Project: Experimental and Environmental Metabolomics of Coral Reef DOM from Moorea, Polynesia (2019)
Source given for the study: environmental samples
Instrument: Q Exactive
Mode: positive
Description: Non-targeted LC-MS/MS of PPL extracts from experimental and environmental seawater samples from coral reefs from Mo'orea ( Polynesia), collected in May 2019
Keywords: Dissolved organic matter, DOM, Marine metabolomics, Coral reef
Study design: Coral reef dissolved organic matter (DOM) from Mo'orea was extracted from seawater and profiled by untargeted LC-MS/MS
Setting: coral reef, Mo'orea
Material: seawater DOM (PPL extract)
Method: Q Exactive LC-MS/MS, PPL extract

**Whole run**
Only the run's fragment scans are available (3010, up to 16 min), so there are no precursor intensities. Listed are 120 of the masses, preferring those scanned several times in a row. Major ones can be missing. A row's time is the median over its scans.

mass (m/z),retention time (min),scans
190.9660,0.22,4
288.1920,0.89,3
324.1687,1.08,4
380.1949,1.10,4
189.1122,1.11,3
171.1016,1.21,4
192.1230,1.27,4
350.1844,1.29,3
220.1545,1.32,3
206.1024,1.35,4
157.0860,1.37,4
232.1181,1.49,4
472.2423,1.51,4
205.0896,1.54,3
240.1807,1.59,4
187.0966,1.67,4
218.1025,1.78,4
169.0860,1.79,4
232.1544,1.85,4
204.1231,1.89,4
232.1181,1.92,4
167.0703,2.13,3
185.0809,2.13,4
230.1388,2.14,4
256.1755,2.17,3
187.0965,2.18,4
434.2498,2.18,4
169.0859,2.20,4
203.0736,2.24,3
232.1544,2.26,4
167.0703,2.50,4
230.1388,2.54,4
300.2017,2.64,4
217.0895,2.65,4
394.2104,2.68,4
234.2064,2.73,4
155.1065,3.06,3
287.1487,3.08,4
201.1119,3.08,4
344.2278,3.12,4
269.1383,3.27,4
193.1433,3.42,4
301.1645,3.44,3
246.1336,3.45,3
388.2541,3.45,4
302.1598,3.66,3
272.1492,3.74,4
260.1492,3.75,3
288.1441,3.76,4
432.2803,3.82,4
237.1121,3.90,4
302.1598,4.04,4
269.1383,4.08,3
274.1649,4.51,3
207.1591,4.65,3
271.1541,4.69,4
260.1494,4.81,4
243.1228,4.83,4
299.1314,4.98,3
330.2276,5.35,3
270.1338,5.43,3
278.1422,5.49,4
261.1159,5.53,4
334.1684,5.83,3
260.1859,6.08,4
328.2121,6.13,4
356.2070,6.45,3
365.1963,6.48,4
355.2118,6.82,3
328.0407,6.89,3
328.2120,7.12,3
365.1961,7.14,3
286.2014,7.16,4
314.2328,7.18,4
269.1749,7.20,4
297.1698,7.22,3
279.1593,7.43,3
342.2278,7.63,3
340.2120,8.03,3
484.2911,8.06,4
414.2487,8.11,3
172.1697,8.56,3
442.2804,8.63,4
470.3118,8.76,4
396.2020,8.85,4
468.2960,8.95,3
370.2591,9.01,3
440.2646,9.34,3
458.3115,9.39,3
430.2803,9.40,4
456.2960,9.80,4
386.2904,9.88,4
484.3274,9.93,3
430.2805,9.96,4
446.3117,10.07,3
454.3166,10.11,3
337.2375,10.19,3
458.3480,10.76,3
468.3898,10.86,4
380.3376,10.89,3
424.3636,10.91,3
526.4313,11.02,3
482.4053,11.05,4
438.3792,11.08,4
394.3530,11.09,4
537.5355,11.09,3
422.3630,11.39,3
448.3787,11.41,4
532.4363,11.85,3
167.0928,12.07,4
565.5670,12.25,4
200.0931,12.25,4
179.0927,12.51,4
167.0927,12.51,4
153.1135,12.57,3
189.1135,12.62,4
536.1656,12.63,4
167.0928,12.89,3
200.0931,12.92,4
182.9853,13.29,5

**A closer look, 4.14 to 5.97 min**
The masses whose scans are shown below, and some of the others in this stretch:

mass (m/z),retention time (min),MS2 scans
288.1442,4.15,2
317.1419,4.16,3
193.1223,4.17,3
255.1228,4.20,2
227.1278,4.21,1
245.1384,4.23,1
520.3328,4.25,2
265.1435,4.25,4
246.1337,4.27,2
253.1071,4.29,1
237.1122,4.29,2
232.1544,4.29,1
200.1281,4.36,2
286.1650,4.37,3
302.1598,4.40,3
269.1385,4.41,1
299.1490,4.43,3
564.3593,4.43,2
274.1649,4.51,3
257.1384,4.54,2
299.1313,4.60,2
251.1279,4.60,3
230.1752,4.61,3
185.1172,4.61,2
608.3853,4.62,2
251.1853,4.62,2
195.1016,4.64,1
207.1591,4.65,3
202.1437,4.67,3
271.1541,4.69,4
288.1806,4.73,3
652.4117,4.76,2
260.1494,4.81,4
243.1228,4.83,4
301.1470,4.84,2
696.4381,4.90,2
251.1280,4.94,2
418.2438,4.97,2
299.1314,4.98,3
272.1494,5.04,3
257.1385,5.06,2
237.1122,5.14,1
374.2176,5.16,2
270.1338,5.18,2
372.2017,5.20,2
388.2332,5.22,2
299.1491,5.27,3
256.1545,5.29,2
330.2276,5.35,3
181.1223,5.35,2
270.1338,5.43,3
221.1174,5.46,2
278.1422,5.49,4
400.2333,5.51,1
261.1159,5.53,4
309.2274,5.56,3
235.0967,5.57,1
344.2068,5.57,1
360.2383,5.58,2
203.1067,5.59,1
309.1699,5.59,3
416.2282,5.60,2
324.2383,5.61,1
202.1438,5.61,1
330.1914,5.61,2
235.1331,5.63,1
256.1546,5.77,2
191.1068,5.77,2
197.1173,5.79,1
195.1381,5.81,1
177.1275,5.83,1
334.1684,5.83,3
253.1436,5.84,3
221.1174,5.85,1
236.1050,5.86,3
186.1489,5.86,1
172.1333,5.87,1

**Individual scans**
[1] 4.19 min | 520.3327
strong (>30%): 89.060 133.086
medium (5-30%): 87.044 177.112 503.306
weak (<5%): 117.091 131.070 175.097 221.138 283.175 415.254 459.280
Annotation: Level 2: undecaethylene glycol | C22H46O12 | [M+NH4]+ | OCCOCCOCCOCCOCCOCCOCCOCCOCCOCCOCCO. Class: Organic oxygen compounds / Organooxygen compounds.

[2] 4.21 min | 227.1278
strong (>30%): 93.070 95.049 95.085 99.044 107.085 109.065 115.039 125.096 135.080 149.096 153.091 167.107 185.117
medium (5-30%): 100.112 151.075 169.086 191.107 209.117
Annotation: Composition C12H19O4+; not identified further.

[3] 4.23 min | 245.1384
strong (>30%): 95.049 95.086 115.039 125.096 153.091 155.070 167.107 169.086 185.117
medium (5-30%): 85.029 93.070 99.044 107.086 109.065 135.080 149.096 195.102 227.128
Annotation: Ion C12H21O5+, likely [M+H]+ of C12H20O5; structure open.

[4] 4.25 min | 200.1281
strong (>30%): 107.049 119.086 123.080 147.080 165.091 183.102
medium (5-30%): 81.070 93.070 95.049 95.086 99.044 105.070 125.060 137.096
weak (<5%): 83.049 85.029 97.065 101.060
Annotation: Composition C10H18NO3+; not identified further.

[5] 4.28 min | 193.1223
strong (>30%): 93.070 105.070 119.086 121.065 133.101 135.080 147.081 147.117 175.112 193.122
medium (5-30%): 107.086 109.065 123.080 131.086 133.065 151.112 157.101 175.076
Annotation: Composition C12H17O2+; not identified further.

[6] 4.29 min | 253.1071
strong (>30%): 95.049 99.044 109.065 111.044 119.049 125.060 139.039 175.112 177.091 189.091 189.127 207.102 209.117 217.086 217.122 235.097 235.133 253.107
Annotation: Composition C13H17O5+; not identified further.

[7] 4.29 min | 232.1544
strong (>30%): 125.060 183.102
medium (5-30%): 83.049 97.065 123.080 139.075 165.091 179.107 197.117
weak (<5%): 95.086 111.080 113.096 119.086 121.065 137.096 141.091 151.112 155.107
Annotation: Composition C11H22NO4+; not identified further.

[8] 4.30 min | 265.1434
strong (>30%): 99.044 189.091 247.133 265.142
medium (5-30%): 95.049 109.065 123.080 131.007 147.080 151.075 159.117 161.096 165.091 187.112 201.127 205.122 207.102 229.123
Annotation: Composition C15H21O4+; not identified further.

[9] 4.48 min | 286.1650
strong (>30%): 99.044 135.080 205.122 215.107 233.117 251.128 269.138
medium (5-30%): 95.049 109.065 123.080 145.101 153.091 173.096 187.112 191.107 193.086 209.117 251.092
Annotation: Level 3: related to the [M+NH4]+ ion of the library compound, C=C1C(=O)OC2C1CCC(C)C1(CCC(=O)O1)C2(C)O, with -C (-12.0000 Da). That gives C14H20O5 ([M+NH4]+). The link is tentative.

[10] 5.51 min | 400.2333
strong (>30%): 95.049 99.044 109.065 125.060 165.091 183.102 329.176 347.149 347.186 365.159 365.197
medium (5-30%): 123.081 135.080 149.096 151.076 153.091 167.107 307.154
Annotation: Ion C20H34NO7+, likely [M+NH4]+ of C20H30O7; structure open.

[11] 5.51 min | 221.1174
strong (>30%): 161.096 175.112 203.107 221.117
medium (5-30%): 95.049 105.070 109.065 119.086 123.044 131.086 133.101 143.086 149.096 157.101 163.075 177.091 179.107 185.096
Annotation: Composition C13H17O3+; not identified further.

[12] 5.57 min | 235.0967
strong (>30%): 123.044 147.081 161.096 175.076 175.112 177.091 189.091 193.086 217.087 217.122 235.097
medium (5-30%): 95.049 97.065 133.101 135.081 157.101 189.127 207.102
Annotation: Composition C13H15O4+; not identified further.

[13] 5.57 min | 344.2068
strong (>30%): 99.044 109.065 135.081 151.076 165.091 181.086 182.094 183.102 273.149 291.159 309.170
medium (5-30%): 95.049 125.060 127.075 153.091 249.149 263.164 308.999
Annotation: Ion C17H30NO6+, likely [M+NH4]+ of C17H26O6; structure open.

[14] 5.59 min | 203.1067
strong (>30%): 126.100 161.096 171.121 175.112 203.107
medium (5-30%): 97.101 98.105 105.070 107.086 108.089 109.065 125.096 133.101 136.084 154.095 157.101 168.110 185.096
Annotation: Composition C13H15O2+; not identified further.

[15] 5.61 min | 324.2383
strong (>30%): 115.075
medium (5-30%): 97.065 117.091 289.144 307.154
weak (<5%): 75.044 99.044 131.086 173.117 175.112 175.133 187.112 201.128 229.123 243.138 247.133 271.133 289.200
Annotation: Ion C15H34NO6+, likely [M+NH4]+ of C15H30O6; structure open.

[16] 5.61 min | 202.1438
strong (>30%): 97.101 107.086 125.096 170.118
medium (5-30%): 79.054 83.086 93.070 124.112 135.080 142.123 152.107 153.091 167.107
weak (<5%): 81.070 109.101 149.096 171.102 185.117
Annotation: Composition C10H20NO3+; not identified further. Class: Fatty Acyls.

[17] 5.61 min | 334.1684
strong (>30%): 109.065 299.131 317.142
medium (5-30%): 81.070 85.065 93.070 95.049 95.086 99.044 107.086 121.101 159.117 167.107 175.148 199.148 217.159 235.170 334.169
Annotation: Ion C15H28NO5S+, likely [M+NH4]+ of C15H24O5S; structure open.

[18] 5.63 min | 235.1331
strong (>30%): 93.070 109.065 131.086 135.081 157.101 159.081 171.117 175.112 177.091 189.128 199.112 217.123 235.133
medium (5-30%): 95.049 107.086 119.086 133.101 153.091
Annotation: Level 3: related to the [M+H-H2O]+ ion of artemisinin, CC1CCC2C(C)C(=O)OC3OC4(C)CCC1C32OO4, with -CH2O (-30.0106 Da). That gives C14H19O3+. The scaffold is a hypothesis.

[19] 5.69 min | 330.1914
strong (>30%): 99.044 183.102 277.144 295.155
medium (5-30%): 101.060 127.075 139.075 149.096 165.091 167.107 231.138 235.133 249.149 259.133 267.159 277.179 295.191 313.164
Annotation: Ion C16H28NO6+, likely [M+NH4]+ of C16H24O6; structure open.

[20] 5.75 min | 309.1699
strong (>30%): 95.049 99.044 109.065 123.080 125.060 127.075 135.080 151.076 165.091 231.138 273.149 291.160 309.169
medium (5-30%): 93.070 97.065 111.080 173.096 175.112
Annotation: Composition C17H25O5+; not identified further.

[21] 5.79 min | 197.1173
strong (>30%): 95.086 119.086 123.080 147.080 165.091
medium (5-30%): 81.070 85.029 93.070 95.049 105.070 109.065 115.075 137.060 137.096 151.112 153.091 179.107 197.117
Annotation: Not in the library, but it fragments like Methyl jasmonate (CCC=CCC1C(=O)CCC1CC(=O)OC) offset by -28.0313 = -C2H4. Formula C11H16O3, [M+H]+. The formula is firmer than the structure.

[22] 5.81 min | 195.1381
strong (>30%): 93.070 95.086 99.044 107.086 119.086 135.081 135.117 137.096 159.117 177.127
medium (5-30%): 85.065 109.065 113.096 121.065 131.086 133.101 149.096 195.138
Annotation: Composition C12H19O2+; not identified further.

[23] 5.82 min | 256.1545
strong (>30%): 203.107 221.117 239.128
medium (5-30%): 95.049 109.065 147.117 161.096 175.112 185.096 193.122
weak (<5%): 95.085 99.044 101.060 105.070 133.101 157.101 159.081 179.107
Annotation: Level 3: related to the [M+NH4]+ ion of Ambrosic acid, C=C(C(=O)O)C1CC2(C)C(=O)CCC23OC1CC3C, with -C2H2 (-26.0157 Da). That gives C13H18O4 ([M+NH4]+). Reads as C2H2 fewer. Treat the relationship as a lead only.

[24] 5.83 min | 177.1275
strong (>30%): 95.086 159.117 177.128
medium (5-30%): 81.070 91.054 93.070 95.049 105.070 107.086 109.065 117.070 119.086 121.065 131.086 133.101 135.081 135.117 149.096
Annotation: Composition C12H17O+; not identified further.

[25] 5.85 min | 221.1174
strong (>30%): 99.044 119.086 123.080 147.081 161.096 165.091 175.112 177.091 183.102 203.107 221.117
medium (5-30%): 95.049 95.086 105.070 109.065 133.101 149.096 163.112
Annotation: Appears at about the same time as scan 23, and the two masses fit one molecule, C13H18O4, as [M+NH4]+ there and [M+H-H2O]+ here. That would make the ion C13H17O3+.

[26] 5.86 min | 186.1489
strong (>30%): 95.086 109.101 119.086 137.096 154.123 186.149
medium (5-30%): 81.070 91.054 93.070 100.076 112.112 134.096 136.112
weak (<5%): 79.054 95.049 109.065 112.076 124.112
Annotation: Composition C10H20NO2+; not identified further.

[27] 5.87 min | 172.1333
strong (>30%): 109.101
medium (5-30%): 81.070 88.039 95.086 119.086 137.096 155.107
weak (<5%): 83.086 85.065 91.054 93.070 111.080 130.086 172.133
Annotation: Ion C9H18NO2+, likely [M+NH4]+ of C9H14O2; structure open.

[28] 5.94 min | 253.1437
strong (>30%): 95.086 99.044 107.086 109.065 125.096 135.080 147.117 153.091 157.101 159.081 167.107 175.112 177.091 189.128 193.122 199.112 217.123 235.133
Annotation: Level 3: related to the [M+H-H2O]+ ion of artemisinin, CC1CCC2C(C)C(=O)OC3OC4(C)CCC1C32OO4, with -C (-12.0000 Da). Ion formula C14H21O4+. Treat the relationship as a lead only.

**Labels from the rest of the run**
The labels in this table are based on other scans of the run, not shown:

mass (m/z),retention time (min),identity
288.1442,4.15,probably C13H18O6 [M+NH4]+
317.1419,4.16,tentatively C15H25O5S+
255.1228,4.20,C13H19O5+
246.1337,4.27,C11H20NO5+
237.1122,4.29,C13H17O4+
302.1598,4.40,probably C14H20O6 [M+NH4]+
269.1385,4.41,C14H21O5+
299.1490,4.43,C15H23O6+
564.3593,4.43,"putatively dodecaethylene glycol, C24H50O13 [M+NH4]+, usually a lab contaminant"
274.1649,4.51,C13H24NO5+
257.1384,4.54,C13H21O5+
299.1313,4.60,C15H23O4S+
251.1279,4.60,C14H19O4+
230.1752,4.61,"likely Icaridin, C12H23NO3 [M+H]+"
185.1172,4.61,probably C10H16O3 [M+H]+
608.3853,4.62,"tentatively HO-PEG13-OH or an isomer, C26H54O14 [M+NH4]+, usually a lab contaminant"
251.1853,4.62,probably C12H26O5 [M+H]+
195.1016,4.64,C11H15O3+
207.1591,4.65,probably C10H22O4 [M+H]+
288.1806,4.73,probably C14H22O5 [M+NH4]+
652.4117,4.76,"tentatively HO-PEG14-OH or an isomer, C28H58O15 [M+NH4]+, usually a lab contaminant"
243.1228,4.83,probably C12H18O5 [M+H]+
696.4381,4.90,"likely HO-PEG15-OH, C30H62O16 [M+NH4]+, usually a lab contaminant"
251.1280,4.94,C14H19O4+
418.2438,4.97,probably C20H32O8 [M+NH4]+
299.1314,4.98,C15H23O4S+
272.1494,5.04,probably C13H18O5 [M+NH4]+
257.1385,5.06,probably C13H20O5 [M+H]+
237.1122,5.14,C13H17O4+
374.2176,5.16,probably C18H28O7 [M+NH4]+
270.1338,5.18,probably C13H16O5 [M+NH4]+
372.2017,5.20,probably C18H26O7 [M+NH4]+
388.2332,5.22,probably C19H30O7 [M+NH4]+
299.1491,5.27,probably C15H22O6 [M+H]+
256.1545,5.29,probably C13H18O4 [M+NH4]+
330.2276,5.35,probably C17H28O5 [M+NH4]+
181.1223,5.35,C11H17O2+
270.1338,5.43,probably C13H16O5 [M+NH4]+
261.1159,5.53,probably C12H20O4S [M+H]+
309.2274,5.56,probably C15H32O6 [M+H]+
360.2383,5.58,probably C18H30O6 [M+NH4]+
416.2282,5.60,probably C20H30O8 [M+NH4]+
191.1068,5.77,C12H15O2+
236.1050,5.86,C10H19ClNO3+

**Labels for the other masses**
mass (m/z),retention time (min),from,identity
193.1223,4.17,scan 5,C12H17O2+
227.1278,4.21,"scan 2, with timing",probably [M+H-H2O]+ of the molecule that gives 245.1384 (C12H20O5)
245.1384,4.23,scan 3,probably C12H20O5 [M+H]+
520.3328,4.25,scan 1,"putatively undecaethylene glycol, C22H46O12 [M+NH4]+, usually a lab contaminant"
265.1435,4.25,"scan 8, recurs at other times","C15H21O4+ (perhaps background, or a peak's tail)"
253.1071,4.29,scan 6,C13H17O5+
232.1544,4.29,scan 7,C11H22NO4+
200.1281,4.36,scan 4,C10H18NO3+
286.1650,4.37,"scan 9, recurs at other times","probably C14H20O5 [M+NH4]+ (perhaps background, or a peak's tail)"
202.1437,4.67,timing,probably [M+NH4]+ of the molecule that gives 185.1172 (C10H16O3)
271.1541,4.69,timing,probably [M+H]+ of the molecule that gives 288.1806 (C14H22O5)
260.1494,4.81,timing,probably [M+NH4]+ of the molecule that gives 243.1228 (C12H18O5)
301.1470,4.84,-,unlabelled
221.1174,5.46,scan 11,C13H17O3+
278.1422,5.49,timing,probably [M+NH4]+ of the molecule that gives 261.1159 (C12H20O4S)
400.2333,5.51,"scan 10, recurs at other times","probably C20H30O7 [M+NH4]+ (perhaps background, or a peak's tail)"
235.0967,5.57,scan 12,C13H15O4+
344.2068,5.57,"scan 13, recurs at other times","probably C17H26O6 [M+NH4]+ (perhaps background, or a peak's tail)"
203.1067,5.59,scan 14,C13H15O2+
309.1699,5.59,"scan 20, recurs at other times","C17H25O5+ (perhaps background, or a peak's tail)"
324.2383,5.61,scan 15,probably C15H30O6 [M+NH4]+
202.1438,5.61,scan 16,C10H20NO3+
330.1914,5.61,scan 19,probably C16H24O6 [M+NH4]+
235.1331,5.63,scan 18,C14H19O3+
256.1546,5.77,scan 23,probably C13H18O4 [M+NH4]+
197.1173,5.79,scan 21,probably C11H16O3 [M+H]+
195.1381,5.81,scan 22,C12H19O2+
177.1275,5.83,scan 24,C12H17O+
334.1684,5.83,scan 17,probably C15H24O5S [M+NH4]+
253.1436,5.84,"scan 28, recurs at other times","C14H21O4+ (perhaps background, or a peak's tail)"
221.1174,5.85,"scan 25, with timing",probably [M+H-H2O]+ of the molecule that gives 256.1546 (C13H18O4)
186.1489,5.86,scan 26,C10H20NO2+
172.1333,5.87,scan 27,probably C9H14O2 [M+NH4]+

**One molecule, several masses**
- At 4.23 min, 2 masses probably come from one molecule, C12H20O5: 245.1384 [M+H]+ and 227.1278 [M+H-H2O]+.
- At 4.61 min, 2 masses probably come from one molecule, C10H16O3: 185.1172 [M+H]+ and 202.1437 [M+NH4]+.
- At 4.73 min, 2 masses probably come from one molecule, C14H22O5: 288.1806 [M+NH4]+ and 271.1541 [M+H]+.
- At 4.83 min, 2 masses probably come from one molecule, C12H18O5: 243.1228 [M+H]+ and 260.1494 [M+NH4]+.
- At 5.53 min, 2 masses probably come from one molecule, C12H20O4S: 261.1159 [M+H]+ and 278.1422 [M+NH4]+.
- At 5.77 min, 2 masses probably come from one molecule, C13H18O4: 256.1546 [M+NH4]+ and 221.1174 [M+H-H2O]+.